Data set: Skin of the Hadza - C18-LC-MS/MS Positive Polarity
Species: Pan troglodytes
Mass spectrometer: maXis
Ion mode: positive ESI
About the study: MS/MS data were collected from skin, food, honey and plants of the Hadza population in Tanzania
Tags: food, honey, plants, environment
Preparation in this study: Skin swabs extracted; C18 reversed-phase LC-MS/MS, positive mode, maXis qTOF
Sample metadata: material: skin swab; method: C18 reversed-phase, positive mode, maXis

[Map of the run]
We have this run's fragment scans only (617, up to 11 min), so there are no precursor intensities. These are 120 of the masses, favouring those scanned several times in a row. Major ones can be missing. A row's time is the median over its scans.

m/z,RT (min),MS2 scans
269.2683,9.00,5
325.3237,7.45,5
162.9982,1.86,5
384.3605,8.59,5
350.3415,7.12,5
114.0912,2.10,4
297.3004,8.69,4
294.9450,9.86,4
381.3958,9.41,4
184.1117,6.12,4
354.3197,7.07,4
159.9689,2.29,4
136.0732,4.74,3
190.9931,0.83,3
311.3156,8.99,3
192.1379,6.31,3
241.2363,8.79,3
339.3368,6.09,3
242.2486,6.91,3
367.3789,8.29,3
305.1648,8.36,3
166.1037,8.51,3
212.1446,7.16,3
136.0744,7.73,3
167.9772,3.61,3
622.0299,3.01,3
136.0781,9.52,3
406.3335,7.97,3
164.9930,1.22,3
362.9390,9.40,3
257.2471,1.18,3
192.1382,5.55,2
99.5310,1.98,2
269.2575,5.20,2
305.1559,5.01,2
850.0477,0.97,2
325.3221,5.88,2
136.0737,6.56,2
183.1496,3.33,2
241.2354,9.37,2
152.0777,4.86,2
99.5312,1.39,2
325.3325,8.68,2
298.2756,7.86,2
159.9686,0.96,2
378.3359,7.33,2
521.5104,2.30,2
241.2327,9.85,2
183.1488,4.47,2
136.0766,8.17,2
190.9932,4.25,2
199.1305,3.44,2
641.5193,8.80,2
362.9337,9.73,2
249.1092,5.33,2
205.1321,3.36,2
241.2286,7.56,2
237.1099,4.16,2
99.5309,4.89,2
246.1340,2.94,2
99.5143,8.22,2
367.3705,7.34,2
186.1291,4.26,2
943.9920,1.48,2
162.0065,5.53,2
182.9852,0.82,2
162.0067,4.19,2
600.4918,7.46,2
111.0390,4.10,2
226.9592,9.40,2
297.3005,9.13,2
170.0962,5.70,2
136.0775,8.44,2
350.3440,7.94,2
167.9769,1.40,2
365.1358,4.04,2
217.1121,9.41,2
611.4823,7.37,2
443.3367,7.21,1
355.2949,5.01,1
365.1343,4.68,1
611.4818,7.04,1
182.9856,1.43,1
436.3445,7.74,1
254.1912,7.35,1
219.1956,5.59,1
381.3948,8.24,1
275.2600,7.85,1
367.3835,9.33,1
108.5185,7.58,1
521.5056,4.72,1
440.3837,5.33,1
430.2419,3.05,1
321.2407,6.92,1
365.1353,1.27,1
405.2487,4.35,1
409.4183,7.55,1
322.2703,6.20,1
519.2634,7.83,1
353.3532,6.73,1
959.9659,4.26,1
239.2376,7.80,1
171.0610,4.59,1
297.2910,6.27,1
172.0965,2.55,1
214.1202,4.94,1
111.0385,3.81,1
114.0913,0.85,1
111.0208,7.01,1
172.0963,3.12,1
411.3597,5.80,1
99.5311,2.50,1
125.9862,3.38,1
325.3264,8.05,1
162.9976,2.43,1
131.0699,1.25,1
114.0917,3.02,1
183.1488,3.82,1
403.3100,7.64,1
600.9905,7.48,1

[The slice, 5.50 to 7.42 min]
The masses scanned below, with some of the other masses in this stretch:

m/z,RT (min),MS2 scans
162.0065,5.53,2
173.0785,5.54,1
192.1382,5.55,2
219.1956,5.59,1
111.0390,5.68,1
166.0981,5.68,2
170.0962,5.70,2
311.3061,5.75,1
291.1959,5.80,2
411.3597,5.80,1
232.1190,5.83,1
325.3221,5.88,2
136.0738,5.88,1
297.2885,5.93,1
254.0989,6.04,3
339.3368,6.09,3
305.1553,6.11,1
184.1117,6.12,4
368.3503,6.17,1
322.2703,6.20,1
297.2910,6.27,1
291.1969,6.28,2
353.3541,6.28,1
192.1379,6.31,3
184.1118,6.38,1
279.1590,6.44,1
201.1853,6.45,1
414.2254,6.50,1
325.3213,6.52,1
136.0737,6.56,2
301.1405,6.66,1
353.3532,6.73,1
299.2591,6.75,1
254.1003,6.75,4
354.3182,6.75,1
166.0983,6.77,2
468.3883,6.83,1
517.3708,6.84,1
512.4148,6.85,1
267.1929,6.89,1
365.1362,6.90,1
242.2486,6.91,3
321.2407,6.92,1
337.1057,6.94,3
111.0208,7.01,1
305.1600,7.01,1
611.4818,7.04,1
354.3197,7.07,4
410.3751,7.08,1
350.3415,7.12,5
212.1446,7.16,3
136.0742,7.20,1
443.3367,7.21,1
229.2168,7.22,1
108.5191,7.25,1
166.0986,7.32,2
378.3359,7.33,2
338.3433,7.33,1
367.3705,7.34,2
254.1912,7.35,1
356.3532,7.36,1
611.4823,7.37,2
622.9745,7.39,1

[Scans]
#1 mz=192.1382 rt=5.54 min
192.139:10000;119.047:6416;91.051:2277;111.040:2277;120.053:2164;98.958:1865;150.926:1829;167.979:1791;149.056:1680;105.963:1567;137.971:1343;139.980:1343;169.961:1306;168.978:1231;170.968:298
The ion is C12H18NO+. Some main peaks are unassigned, so the spectrum may be mixed.

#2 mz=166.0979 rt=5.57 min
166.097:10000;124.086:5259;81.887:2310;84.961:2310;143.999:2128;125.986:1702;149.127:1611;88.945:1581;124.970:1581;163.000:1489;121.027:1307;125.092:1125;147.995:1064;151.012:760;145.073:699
Ion formula probably C8H12N3O+. A better scan would help confirm this.

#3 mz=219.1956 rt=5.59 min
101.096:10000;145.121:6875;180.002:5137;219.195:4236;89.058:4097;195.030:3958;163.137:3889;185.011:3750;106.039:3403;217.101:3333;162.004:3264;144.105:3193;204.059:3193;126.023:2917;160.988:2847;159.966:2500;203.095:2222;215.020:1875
Ion formula probably C12H27O3+. Some main peaks are unassigned, so the spectrum may be mixed.

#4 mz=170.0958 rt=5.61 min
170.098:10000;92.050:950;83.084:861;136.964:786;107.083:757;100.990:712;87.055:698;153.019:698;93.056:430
Ion formula probably C12H12N+. A better scan would help confirm this.

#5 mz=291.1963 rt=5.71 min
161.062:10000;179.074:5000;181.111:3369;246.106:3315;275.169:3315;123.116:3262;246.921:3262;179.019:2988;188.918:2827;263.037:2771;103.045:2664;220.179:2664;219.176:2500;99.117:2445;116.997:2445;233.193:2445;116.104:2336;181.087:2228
Ion formula probably C18H27O3+. Some main peaks are unassigned, so the spectrum may be mixed.

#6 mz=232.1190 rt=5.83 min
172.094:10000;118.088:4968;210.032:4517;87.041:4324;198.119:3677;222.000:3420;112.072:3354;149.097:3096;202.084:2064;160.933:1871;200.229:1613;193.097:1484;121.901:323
Ion formula probably C10H18NO5+. The call may need more than this one scan. Some main peaks are unassigned, so the spectrum may be mixed.

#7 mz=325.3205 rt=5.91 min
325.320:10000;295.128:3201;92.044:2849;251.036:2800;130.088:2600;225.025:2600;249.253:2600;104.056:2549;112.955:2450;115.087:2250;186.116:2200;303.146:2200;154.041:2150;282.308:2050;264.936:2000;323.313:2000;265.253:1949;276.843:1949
Low-mass fragments fit 115.087 C5H11N2O+. Formula: undetermined. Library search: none.

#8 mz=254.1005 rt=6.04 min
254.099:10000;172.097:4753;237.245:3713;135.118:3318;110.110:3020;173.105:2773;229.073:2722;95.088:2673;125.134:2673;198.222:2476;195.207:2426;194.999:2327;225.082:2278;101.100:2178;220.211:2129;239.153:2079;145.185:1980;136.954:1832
Formula: undetermined. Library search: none.

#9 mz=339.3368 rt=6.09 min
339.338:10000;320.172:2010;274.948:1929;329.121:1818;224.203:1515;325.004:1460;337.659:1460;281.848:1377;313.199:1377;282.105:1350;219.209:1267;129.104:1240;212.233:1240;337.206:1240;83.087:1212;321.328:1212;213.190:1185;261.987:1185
Precursor loses H2O to 321.328. Low-mass fragments fit 129.104 C6H13N2O+. Formula: undetermined. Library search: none.

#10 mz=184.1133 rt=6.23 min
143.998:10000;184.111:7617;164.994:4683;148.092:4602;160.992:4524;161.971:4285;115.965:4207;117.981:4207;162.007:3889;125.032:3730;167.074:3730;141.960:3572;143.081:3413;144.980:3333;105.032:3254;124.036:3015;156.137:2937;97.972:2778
Precursor loses 2 H2O to 148.092. Formula: undetermined. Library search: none.

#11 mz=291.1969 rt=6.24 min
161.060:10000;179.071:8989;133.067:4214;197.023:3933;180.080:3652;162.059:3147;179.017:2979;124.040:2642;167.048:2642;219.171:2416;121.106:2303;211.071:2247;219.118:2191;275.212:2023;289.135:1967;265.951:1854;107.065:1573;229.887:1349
[M+H]+ of C18H26O3; a weak lead is Octinoxate, CCCCC(CC)COC(=O)C=Cc1ccc(OC)cc1 or something close to it. Some main peaks are unassigned, so the spectrum may be mixed.

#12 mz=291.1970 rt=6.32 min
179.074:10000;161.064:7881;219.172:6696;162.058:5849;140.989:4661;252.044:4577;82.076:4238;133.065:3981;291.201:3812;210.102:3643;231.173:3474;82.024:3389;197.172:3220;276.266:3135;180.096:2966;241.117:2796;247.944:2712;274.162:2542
The ion is C18H27O3+. Some main peaks are unassigned, so the spectrum may be mixed.

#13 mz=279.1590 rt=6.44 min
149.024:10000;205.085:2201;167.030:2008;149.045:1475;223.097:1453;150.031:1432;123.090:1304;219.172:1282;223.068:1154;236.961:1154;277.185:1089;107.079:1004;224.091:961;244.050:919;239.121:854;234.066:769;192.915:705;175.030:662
C16H23O4+; most likely C16H22O4 as [M+H]+. No structure assigned. Class: Benzene and substituted derivatives.
Structure candidates for C16H22O4 [M+H]+, most likely first: Dibutyl phthalate, CCCCOC(=O)c1ccccc1C(=O)OCCCC 0.17; Diisobutyl phthalate, CC(C)COC(=O)c1ccccc1C(=O)OCC(C)C 0.03; Dibutyl terephthalate, CCCCOC(=O)c1ccc(C(=O)OCCCC)cc1 0.03; other 0.77
Assigned peaks: 149.024 C8H5O3+ (C8H18O lost); 205.085 C12H13O3+ (C4H10O lost); 223.097 C12H15O4+ (C4H8 lost)

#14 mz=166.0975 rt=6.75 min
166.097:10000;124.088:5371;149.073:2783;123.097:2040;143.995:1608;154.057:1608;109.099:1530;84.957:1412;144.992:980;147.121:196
Ion formula probably C8H12N3O+. A better scan would help confirm this.

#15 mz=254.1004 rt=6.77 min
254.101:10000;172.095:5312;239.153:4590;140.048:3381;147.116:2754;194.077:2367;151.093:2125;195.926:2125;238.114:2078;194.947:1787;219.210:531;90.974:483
Ion formula probably C10H17NNaO5+.

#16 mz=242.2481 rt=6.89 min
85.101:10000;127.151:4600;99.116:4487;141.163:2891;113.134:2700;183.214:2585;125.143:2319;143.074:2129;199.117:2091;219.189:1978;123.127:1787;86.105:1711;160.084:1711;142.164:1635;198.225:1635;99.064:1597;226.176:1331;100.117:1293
Ion formula probably C15H32NO+. Some main peaks are unassigned, so the spectrum may be mixed.

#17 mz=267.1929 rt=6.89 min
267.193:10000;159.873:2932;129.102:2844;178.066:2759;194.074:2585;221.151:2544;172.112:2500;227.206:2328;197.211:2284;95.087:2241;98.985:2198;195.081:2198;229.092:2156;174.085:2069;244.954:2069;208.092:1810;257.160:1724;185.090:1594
Precursor loses C2H6O to 221.151. Formula: undetermined. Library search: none.

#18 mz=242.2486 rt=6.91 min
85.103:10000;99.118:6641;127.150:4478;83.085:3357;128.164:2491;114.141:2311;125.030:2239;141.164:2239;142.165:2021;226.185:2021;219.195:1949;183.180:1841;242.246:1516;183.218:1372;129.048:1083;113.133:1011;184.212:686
The ion is C15H32NO+.
Assigned peaks: 83.085 C6H11+ (C9H21NO lost); 85.103 C6H13+ (C9H19NO lost); 99.118 C7H15+ (C8H17NO lost); 113.133 C8H17+ (C7H15NO lost); 127.150 C9H19+ (C6H13NO lost); 141.164 C10H21+ (C5H11NO lost)

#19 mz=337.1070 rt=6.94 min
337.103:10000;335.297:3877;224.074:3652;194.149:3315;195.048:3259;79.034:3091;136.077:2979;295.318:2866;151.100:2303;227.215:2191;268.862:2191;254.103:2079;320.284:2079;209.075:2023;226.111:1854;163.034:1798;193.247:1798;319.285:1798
Low-mass fragments fit 136.077 C8H10NO+. Formula: undetermined. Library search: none.

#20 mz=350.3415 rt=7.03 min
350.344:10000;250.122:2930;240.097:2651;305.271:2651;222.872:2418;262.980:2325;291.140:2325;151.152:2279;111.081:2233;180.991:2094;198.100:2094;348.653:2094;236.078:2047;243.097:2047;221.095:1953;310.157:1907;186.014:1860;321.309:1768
Formula: undetermined. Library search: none.

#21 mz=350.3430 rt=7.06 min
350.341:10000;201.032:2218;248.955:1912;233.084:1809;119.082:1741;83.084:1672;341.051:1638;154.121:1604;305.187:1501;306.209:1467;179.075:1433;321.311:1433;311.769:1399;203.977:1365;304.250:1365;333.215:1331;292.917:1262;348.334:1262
Ion formula probably C23H44NO+. Another ion of the same compound would help confirm this. Some main peaks are unassigned, so the spectrum may be mixed.

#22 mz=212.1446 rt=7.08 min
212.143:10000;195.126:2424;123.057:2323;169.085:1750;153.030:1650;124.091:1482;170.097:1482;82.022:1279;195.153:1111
Ion formula probably C15H18N+. A better scan would help confirm this.

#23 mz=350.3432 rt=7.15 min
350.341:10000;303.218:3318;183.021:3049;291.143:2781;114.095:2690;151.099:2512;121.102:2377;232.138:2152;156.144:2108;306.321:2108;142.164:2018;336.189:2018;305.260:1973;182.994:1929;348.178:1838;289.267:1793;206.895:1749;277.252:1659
Ion formula probably C23H44NO+. Another ion of the same compound would help confirm this. Some main peaks are unassigned, so the spectrum may be mixed.

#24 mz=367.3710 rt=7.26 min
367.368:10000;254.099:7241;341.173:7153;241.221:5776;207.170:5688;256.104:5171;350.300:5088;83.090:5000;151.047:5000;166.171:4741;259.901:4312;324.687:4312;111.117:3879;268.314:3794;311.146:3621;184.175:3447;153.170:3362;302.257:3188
Ion formula probably C23H47N2O+. A better scan would help confirm this. Some main peaks are unassigned, so the spectrum may be mixed.

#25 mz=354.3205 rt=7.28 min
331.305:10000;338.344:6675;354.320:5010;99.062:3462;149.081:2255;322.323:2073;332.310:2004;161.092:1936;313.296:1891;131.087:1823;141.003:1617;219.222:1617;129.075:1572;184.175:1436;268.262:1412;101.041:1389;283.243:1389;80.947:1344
Low-mass fragments fit 131.087 C10H11+. Formula: undetermined. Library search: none.

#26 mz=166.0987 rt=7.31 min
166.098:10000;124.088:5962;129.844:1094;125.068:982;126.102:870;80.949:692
Ion formula probably C8H12N3O+. A better scan would help confirm this.
Assigned peaks: 124.088 C6H10N3+ (C2H2O lost); 166.098 C8H12N3O+ (precursor)

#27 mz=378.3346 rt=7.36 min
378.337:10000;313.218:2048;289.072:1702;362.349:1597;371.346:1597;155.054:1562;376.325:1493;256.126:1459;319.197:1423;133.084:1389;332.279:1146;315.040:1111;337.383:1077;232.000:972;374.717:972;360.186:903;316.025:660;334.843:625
Ion formula probably C22H45NNaO2+. Another ion of the same compound would help confirm this. Some main peaks are unassigned, so the spectrum may be mixed.

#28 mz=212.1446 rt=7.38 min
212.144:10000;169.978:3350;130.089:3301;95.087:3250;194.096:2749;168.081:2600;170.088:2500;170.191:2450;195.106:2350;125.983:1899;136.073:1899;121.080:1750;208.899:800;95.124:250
Ion formula probably C15H18N+. A better scan would help confirm this. Some main peaks are unassigned, so the spectrum may be mixed.

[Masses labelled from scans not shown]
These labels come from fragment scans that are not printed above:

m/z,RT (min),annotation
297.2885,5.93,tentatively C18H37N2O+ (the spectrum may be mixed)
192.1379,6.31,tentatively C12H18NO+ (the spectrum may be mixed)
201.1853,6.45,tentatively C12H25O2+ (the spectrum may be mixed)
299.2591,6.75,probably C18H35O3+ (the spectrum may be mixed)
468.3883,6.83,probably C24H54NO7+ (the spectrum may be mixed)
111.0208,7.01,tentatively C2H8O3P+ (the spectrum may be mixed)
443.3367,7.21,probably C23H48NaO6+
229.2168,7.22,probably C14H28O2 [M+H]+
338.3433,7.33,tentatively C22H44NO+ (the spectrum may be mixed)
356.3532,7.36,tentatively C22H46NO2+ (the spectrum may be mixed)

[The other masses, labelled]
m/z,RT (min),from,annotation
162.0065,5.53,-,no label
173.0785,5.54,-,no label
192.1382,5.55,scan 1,probably C12H18NO+ (the spectrum may be mixed)
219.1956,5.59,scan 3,tentatively C12H27O3+ (the spectrum may be mixed)
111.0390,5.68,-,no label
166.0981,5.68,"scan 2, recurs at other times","tentatively C8H12N3O+ (perhaps background, or a peak's tail)"
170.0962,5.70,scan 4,tentatively C12H12N+
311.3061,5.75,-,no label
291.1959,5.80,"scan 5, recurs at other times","tentatively C18H27O3+ (the spectrum may be mixed) (perhaps background, or a peak's tail)"
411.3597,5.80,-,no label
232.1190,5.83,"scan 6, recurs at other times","tentatively C10H18NO5+ (the spectrum may be mixed) (perhaps background, or a peak's tail)"
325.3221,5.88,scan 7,no label
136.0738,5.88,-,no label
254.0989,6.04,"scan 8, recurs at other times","no label (perhaps background, or a peak's tail)"
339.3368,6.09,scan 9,no label
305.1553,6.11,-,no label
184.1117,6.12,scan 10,no label
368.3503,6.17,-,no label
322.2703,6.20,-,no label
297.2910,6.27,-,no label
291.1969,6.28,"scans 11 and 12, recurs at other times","tentatively Octinoxate or an isomer, C18H26O3 [M+H]+ (the spectrum may be mixed), usually a lab contaminant (perhaps background, or a peak's tail)"
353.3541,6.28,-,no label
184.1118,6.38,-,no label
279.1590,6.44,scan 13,probably C16H22O4 [M+H]+
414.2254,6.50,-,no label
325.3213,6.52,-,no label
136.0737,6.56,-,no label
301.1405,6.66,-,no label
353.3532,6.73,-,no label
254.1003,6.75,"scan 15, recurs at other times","tentatively C10H17NNaO5+ (perhaps background, or a peak's tail)"
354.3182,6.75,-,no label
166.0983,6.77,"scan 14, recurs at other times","tentatively C8H12N3O+ (perhaps background, or a peak's tail)"
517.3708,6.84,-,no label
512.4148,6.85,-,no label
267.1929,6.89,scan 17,no label
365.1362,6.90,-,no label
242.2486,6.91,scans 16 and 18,tentatively C15H32NO+ (the spectrum may be mixed)
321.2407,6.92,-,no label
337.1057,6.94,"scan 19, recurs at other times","no label (perhaps background, or a peak's tail)"
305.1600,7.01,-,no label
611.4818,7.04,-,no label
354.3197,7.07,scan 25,no label
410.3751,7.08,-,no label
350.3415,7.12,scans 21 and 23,tentatively C23H44NO+ (the spectrum may be mixed)
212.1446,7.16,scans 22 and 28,tentatively C15H18N+
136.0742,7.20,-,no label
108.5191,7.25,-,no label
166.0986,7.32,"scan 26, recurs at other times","tentatively C8H12N3O+ (perhaps background, or a peak's tail)"
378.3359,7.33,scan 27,tentatively C22H45NNaO2+ (the spectrum may be mixed)
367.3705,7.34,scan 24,tentatively C23H47N2O+ (the spectrum may be mixed)
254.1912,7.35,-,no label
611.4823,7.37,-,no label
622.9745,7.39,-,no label